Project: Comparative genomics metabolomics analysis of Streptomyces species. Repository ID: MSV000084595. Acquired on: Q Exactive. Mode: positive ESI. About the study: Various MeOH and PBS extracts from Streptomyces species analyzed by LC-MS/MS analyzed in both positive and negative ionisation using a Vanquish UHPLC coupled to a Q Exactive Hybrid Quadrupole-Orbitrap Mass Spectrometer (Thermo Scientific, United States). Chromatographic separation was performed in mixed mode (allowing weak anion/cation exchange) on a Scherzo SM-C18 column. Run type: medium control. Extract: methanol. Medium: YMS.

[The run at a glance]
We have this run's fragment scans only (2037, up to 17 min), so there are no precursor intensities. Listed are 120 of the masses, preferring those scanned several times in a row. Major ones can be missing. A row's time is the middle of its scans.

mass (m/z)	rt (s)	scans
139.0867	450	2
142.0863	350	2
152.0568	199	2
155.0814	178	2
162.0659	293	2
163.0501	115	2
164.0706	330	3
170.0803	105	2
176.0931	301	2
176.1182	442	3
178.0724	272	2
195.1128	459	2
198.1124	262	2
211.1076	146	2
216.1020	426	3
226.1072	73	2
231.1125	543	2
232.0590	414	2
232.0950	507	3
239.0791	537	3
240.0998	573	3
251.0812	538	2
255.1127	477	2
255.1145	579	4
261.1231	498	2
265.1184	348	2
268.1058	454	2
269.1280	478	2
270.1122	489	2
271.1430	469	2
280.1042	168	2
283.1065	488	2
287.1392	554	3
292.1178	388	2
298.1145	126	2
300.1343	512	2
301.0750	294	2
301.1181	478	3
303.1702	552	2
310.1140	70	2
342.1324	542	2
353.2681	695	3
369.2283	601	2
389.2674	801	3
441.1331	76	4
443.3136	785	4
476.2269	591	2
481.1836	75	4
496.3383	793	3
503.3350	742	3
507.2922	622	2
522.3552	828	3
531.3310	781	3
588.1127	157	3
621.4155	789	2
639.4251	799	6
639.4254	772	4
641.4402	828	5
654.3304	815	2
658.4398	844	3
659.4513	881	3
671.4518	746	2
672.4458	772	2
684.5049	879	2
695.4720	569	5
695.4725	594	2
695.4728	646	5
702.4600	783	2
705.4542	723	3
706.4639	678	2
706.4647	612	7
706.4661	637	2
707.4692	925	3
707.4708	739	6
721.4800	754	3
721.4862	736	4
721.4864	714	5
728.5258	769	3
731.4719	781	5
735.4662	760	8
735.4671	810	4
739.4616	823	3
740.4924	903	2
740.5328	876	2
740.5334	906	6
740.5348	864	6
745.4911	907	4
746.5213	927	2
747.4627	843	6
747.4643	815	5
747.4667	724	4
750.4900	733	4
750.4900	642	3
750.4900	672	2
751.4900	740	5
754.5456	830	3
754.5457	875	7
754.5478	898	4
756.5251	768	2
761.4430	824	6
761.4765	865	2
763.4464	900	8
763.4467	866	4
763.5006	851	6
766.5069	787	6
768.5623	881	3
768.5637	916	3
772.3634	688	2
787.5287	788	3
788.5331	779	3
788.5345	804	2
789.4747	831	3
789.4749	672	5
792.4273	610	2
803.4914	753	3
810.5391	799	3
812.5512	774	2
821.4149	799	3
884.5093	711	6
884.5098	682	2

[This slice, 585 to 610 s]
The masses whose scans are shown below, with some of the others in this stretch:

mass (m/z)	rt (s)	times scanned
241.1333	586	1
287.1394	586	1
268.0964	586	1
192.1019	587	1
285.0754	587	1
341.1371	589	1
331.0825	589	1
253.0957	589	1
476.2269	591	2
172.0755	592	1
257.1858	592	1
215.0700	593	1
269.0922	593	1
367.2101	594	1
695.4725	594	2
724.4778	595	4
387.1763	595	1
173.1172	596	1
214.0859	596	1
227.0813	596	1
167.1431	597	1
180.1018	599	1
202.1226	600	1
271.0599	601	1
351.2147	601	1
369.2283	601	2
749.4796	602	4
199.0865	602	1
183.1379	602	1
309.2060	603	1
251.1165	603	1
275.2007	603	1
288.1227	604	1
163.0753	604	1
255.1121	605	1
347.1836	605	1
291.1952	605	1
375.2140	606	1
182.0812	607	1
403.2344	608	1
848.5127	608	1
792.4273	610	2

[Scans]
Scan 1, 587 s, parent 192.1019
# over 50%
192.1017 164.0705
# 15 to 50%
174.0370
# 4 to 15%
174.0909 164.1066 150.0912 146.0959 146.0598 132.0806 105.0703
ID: Assigned ions: 174.0909 C11H12NO+, 164.1066 C10H14NO+, 164.0705 C9H10NO2+, 150.0912 C9H12NO+, 146.0598 C9H8NO+, 105.0703 C8H9+. Composition C11H14NO2+; not identified further. (p = 1.00)

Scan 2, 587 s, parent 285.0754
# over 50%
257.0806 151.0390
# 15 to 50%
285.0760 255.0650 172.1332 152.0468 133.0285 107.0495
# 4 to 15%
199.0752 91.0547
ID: Fragments: 257.0806 C15H13O4+, 151.0390 C8H7O3+. Composition C16H13O5+; not identified further. (p = 0.98)

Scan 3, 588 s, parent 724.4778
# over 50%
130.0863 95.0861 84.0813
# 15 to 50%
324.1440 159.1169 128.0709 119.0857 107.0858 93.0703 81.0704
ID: Ranked ion formulas (unconfirmed): C43H66NO8+, score 0.71. The first would be C43H65NO8 as [M+H]+. Under C43H66NO8+: assigned product ions: 324.1440 C16H22NO6+, 130.0863 C6H12NO2+, 107.0858 C8H11+, 95.0861 C7H11+, 93.0703 C7H9+, 84.0813 C5H10N+. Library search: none.

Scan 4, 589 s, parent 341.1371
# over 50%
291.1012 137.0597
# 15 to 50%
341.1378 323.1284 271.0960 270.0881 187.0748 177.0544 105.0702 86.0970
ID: Fragments with one fitting formula: 105.0702 C8H9+, 86.0970 C5H12N+. Possible markers: 86.0970 (leucine or isoleucine immonium). Ranked ion formulas (unconfirmed): C15H22ClN4O3+, score 0.15; C12H25N2O7S+, score 0.12. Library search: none.

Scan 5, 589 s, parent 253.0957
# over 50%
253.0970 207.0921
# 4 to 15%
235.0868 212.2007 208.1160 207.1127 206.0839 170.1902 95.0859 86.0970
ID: Neutral losses: H2O to 235.0868. Fragments with one fitting formula: 95.0859 C7H11+, 86.0970 C5H12N+. Possible markers: 86.0970 (leucine or isoleucine immonium). Ranked ion formulas (unconfirmed): C7H17N4O4S+, score 0.22. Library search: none.

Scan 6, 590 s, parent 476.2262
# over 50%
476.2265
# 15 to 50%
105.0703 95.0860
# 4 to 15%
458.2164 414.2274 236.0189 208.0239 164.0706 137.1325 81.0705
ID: Neutral losses: H2O to 458.2164. Fragments with one fitting formula: 137.1325 C10H17+, 105.0703 C8H9+, 95.0860 C7H11+, 81.0705 C6H9+. No formula scored well. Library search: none.

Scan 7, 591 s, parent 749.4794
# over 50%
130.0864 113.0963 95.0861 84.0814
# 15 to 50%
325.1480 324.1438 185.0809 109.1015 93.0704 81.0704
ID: Fragments with one fitting formula: 130.0864 C6H12NO2+, 113.0963 C7H13O+, 95.0861 C7H11+, 84.0814 C5H10N+, 81.0704 C6H9+. Possible markers: 84.0814 (lysine or pipecolate immonium). No formula scored well. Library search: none.

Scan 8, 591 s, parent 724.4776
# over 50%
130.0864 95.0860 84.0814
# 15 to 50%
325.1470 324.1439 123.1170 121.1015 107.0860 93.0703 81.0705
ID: Ranked ion formulas (unconfirmed): C43H66NO8+, score 0.66. The first would be C43H65NO8 as [M+H]+. Under C43H66NO8+: assigned ions: 324.1439 C16H22NO6+, 130.0864 C6H12NO2+, 107.0860 C8H11+, 95.0860 C7H11+, 93.0703 C7H9+, 84.0814 C5H10N+. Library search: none.

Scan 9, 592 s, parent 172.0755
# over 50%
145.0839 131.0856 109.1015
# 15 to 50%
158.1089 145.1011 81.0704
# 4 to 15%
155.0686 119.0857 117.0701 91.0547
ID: Best ion formula, uncertain: C11H10NO+. Possibly formed in the source. Much of the strong signal is not assigned to this ion.

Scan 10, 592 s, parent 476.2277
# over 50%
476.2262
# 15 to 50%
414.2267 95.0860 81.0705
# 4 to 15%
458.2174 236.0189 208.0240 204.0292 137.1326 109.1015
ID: Fragment formulas: 95.0860 C7H11+, 81.0705 C6H9+. Ion C25H34NO8+; neutral C25H33NO8, RDBE 10; structure open.

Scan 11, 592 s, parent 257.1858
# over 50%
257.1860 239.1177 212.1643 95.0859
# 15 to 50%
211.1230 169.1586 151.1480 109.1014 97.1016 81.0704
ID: Fragment formulas: 212.1643 C12H22NO2+, 151.1480 C11H19+, 95.0859 C7H11+. Likely formula C13H24N2O3 ([M+H]+, ion C13H25N2O3+). (p = 0.93) Class: Carboxylic acids and derivatives.

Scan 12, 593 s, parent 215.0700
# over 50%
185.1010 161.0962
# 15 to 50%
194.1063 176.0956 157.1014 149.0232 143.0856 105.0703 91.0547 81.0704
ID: Peaks explained: 149.0232 C8H5O3+, 143.0856 C11H11+, 91.0547 C7H7+. Best ion formula, uncertain: C13H11O3+. Much of the strong signal is not assigned to this ion.

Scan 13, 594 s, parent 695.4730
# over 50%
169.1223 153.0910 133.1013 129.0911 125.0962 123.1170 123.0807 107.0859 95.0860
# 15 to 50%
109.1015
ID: Fragments: 153.0910 C9H13O2+, 125.0962 C8H13O+, 107.0859 C8H11+. Formula only (level 4): C39H66O10, [M+H]+.

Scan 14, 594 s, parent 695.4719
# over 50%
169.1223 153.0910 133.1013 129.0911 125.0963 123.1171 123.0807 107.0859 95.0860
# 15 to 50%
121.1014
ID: Assigned ions: 169.1223 C10H17O2+, 153.0910 C9H13O2+, 129.0911 C7H13O2+, 125.0963 C8H13O+, 123.1171 C9H15+, 107.0859 C8H11+. Best ion formula, uncertain: C39H67O10+. (p = 0.79).
Structure candidates for C39H66O10 [M+H]+, most likely first: CC1CC(C)C(O)(CO)OC1C1CC(C)C(C2(C)CCC(C3(C)CC(C)C4(OC(CC5CCC(C)C(C(C)C(=O)O)O5)CCC4C)O3)O2)O1 (0.06); COC1CC(CC2CCC(C)C(C(C)C(=O)O)O2)OC2(OC(C)(C3CCC(C)(C4OC(C5OC(O)C(C)CC5C)CC4C)O3)CC2C)C1C (0.05); CC(=CC(C)C(=O)O)CCC(O)CC1CC(O)C(C)C2(O1)OC(C)(C1CCC(C)(C3OC(C4OC(CO)C(C)CC4C)CC3C)O1)CC2C (0.04); not listed (0.85)

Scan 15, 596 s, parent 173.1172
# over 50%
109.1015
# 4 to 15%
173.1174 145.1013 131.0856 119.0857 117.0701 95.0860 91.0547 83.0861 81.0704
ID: Fragments: 109.1015 C8H13+, 83.0861 C6H11+, 81.0704 C6H9+. Composition C9H17O3+; not identified further. (p = 1.00)

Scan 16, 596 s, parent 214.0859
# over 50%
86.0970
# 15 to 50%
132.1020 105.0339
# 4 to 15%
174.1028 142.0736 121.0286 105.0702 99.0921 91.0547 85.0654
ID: Fragments with one fitting formula: 132.1020 C6H14NO2+, 105.0702 C8H9+, 99.0921 C5H11N2+, 86.0970 C5H12N+, 85.0654 C5H9O+. Possible markers: 86.0970 (leucine or isoleucine immonium). No formula scored well. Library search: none.

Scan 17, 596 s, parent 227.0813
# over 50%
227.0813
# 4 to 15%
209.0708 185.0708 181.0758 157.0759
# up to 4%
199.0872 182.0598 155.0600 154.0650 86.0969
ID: Fragments: 209.0708 C13H9N2O+, 185.0708 C11H9N2O+, 181.0758 C12H9N2+, 157.0759 C10H9N2+. Likely formula C13H10N2O2 ([M+H]+, ion C13H11N2O2+). (p = 0.98).
Structure candidates for C13H10N2O2 [M+H]+, most likely first: Sphecoline G, CC(=O)c1nc(O)cc2c1[nH]c1ccccc12 (0.46); 4-methyl-1,10-dihydro-1,10-phenanthroline-2,9-dione, Cc1cc(=O)[nH]c2c1ccc1ccc(=O)[nH]c12 (0.07); C=C(O)c1c[nH]c2c(=O)[nH]c3ccccc3c12 (0.03); CC(=O)c1cc(=O)[nH]c2[nH]c3ccccc3c12 (in silico) (0.03); not listed (0.41)

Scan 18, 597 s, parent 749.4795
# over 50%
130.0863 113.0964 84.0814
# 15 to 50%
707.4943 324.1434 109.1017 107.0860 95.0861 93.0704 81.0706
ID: Fragments with one fitting formula: 130.0863 C6H12NO2+, 113.0964 C7H13O+, 95.0861 C7H11+, 93.0704 C7H9+, 84.0814 C5H10N+. Possible markers: 84.0814 (lysine or pipecolate immonium). Ranked ion formulas (unconfirmed): C37H69N2O13+, score 0.20. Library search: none.

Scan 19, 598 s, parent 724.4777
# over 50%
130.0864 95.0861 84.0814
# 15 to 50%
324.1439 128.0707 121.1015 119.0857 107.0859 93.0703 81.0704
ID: Ranked ion formulas (unconfirmed): C43H66NO8+, score 0.71. The first would be C43H65NO8 as [M+H]+. Under C43H66NO8+: fragments: 130.0864 C6H12NO2+, 84.0814 C5H10N+. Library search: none.

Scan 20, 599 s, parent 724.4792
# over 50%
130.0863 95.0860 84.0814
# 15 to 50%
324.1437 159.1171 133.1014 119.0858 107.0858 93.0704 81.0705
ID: Fragments with one fitting formula: 130.0863 C6H12NO2+, 107.0858 C8H11+, 95.0860 C7H11+, 93.0704 C7H9+, 84.0814 C5H10N+. Possible markers: 84.0814 (lysine or pipecolate immonium). Ranked ion formulas (unconfirmed): C43H66NO8+, score 0.32. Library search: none.

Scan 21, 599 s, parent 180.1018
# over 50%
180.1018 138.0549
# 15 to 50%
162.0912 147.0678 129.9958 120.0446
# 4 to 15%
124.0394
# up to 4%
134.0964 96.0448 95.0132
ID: Assigned product ions: 162.0912 C10H12NO+, 138.0549 C7H8NO2+. Likely formula C10H13NO2 ([M+H]+, ion C10H14NO2+). (p = 0.97)

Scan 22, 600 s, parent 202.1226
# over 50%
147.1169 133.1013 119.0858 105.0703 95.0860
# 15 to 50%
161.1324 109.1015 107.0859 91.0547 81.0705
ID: Fragments: 147.1169 C11H15+, 119.0858 C9H11+, 105.0703 C8H9+. Composition C13H16NO+; not identified further. (p = 0.99)

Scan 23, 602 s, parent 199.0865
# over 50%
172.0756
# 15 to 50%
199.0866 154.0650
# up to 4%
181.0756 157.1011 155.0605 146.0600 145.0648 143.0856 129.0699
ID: Fragment formulas: 172.0756 C11H10NO+, 154.0650 C11H8N+. Likely formula C12H10N2O ([M+H]+, ion C12H11N2O+). (p = 0.99).
Structure candidates for C12H10N2O [M+H]+, most likely first: 4-phenylpyridine-2-carboxamide, NC(=O)c1cc(-c2ccccc2)ccn1 (0.15); 6-phenylpyridine-2-carboxamide, NC(=O)c1cccc(-c2ccccc2)n1 (0.10); 5-phenylpyridine-2-carboxamide, NC(=O)c1ccc(-c2ccccc2)cn1 (0.09); not listed (0.66)

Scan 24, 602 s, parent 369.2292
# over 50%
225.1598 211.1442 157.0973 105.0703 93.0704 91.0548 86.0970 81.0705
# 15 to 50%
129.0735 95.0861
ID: Fragments with one fitting formula: 157.0973 C7H13N2O2+, 105.0703 C8H9+, 93.0704 C7H9+, 86.0970 C5H12N+, 81.0705 C6H9+. Possible markers: 86.0970 (leucine or isoleucine immonium). No formula scored well. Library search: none.

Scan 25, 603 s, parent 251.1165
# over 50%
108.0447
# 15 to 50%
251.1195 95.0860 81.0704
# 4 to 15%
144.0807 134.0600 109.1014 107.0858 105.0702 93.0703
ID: Fragments with one fitting formula: 144.0807 C10H10N+, 109.1014 C8H13+, 108.0447 C6H6NO+, 95.0860 C7H11+, 81.0704 C6H9+. No formula scored well. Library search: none.

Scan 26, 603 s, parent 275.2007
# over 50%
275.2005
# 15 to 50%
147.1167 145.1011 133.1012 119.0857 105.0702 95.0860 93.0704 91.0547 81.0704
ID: Fragments: 133.1012 C10H13+, 105.0702 C8H9+, 91.0547 C7H7+. Composition C18H27O2+; not identified further. (p = 1.00) Class: Fatty Acyls.

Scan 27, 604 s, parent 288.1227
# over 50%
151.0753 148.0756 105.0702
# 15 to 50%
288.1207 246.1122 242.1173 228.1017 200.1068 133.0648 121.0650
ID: Fragments: 151.0753 C9H11O2+, 105.0702 C8H9+. Likely formula C16H17NO4 ([M+H]+, ion C16H18NO4+). (p = 0.85).
Structure candidates for C16H17NO4 [M+H]+, most likely first: Pipermethystine, CC(=O)OC1C=CC(=O)N(C(=O)CCc2ccccc2)C1 (0.16); not listed (0.84)

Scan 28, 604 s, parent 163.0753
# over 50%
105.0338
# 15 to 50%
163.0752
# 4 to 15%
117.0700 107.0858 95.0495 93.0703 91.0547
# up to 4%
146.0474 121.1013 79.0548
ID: Peaks explained: 117.0700 C9H9+, 107.0858 C8H11+, 105.0338 C7H5O+, 95.0495 C6H7O+. Composition C10H11O2+; not identified further. (p = 1.00)

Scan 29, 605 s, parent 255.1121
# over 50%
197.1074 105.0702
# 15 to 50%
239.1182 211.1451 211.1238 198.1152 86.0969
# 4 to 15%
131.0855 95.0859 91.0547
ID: Neutral losses: CO2 to 211.1238. Fragments with one fitting formula: 131.0855 C10H11+, 105.0702 C8H9+, 95.0859 C7H11+, 91.0547 C7H7+, 86.0969 C5H12N+. Possible markers: 86.0969 (leucine or isoleucine immonium). Ranked ion formulas (unconfirmed): C15H15N2O2+, score 0.25. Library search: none.

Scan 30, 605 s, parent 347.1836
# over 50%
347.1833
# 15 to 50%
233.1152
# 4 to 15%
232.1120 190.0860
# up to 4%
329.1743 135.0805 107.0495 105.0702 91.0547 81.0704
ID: Fragments with one fitting formula: 135.0805 C9H11O+, 107.0495 C7H7O+, 105.0702 C8H9+, 91.0547 C7H7+, 81.0704 C6H9+. No formula scored well. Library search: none.

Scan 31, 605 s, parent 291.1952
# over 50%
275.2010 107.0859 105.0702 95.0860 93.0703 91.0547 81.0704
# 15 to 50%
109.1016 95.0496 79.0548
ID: Fragment formulas: 95.0860 C7H11+, 81.0704 C6H9+. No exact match. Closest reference: FA 18:3;O2 ([M+H-H2O]+ 293.2111), shifted by -2.0157 (-H2). That gives C18H27O3+. The formula is firmer than the structure.

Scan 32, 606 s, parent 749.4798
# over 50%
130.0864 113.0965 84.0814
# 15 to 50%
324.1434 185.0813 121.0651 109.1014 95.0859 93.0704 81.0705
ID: Fragments with one fitting formula: 130.0864 C6H12NO2+, 113.0965 C7H13O+, 95.0859 C7H11+, 93.0704 C7H9+, 84.0814 C5H10N+. Possible markers: 84.0814 (lysine or pipecolate immonium). No formula scored well. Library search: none.

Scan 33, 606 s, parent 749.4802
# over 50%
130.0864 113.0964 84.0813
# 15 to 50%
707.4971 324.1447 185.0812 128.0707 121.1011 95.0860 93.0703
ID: Fragments with one fitting formula: 130.0864 C6H12NO2+, 113.0964 C7H13O+, 95.0860 C7H11+, 93.0703 C7H9+, 84.0813 C5H10N+. Possible markers: 84.0813 (lysine or pipecolate immonium). Ranked ion formulas (unconfirmed): C37H69N2O13+, score 0.14. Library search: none.

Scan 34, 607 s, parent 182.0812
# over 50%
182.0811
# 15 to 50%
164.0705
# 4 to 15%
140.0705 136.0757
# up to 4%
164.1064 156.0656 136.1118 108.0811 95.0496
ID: Fragment formulas: 164.0705 C9H10NO2+, 156.0656 C7H10NO3+, 140.0705 C7H10NO2+, 136.0757 C8H10NO+, 108.0811 C7H10N+. Likely formula C9H11NO3 ([M+H]+, ion C9H12NO3+). (p = 0.85).
Structure candidates for C9H11NO3 [M+H]+, most likely first: Tyrosine, NC(Cc1ccc(O)cc1)C(=O)O (0.13); not listed (0.87)

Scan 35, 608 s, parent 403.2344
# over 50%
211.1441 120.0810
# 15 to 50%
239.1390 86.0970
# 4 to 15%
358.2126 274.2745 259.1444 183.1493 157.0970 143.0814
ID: Assigned ions: 211.1441 C11H19N2O2+, 120.0810 C8H10N+, 86.0970 C5H12N+. Best ion formula, uncertain: C21H31N4O4+. (p = 0.60)

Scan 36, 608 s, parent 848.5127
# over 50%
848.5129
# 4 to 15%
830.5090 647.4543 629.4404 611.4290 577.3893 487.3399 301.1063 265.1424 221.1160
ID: No formula scored well. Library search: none.

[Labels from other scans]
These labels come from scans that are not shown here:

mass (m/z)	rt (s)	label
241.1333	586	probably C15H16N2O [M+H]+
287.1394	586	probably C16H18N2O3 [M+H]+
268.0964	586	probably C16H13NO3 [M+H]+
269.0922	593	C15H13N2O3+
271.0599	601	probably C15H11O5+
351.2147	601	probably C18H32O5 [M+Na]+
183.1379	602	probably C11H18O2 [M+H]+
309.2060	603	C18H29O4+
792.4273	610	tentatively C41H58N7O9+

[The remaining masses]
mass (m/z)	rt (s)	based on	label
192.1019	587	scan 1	C11H14NO2+
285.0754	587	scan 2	C16H13O5+
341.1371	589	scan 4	unknown
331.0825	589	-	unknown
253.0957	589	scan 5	unknown
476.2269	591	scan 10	C25H34NO8+
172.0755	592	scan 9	tentatively C11H10NO+ (the spectrum may be mixed)
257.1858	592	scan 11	probably C13H24N2O3 [M+H]+
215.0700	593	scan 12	tentatively C13H11O3+ (the spectrum may be mixed)
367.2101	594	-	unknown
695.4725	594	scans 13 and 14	probably C39H66O10 [M+H]+
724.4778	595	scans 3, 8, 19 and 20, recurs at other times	unknown (perhaps background, or a peak's tail)
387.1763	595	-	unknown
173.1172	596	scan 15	C9H17O3+
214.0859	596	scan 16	unknown
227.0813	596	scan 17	probably C13H10N2O2 [M+H]+
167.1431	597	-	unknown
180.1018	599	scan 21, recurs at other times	probably C10H13NO2 [M+H]+ (perhaps background, or a peak's tail)
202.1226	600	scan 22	C13H16NO+
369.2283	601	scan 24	unknown
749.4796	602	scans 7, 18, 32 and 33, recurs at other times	unknown (perhaps background, or a peak's tail)
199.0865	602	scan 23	probably C12H10N2O [M+H]+
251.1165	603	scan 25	unknown
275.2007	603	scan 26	C18H27O2+
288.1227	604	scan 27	probably C16H17NO4 [M+H]+
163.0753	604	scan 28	C10H11O2+
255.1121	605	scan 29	unknown
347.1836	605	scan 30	unknown
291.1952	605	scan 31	C18H27O3+
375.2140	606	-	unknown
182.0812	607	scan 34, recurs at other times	probably C9H11NO3 [M+H]+ (perhaps background, or a peak's tail)
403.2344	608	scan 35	tentatively C21H31N4O4+
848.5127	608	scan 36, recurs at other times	unknown (perhaps background, or a peak's tail)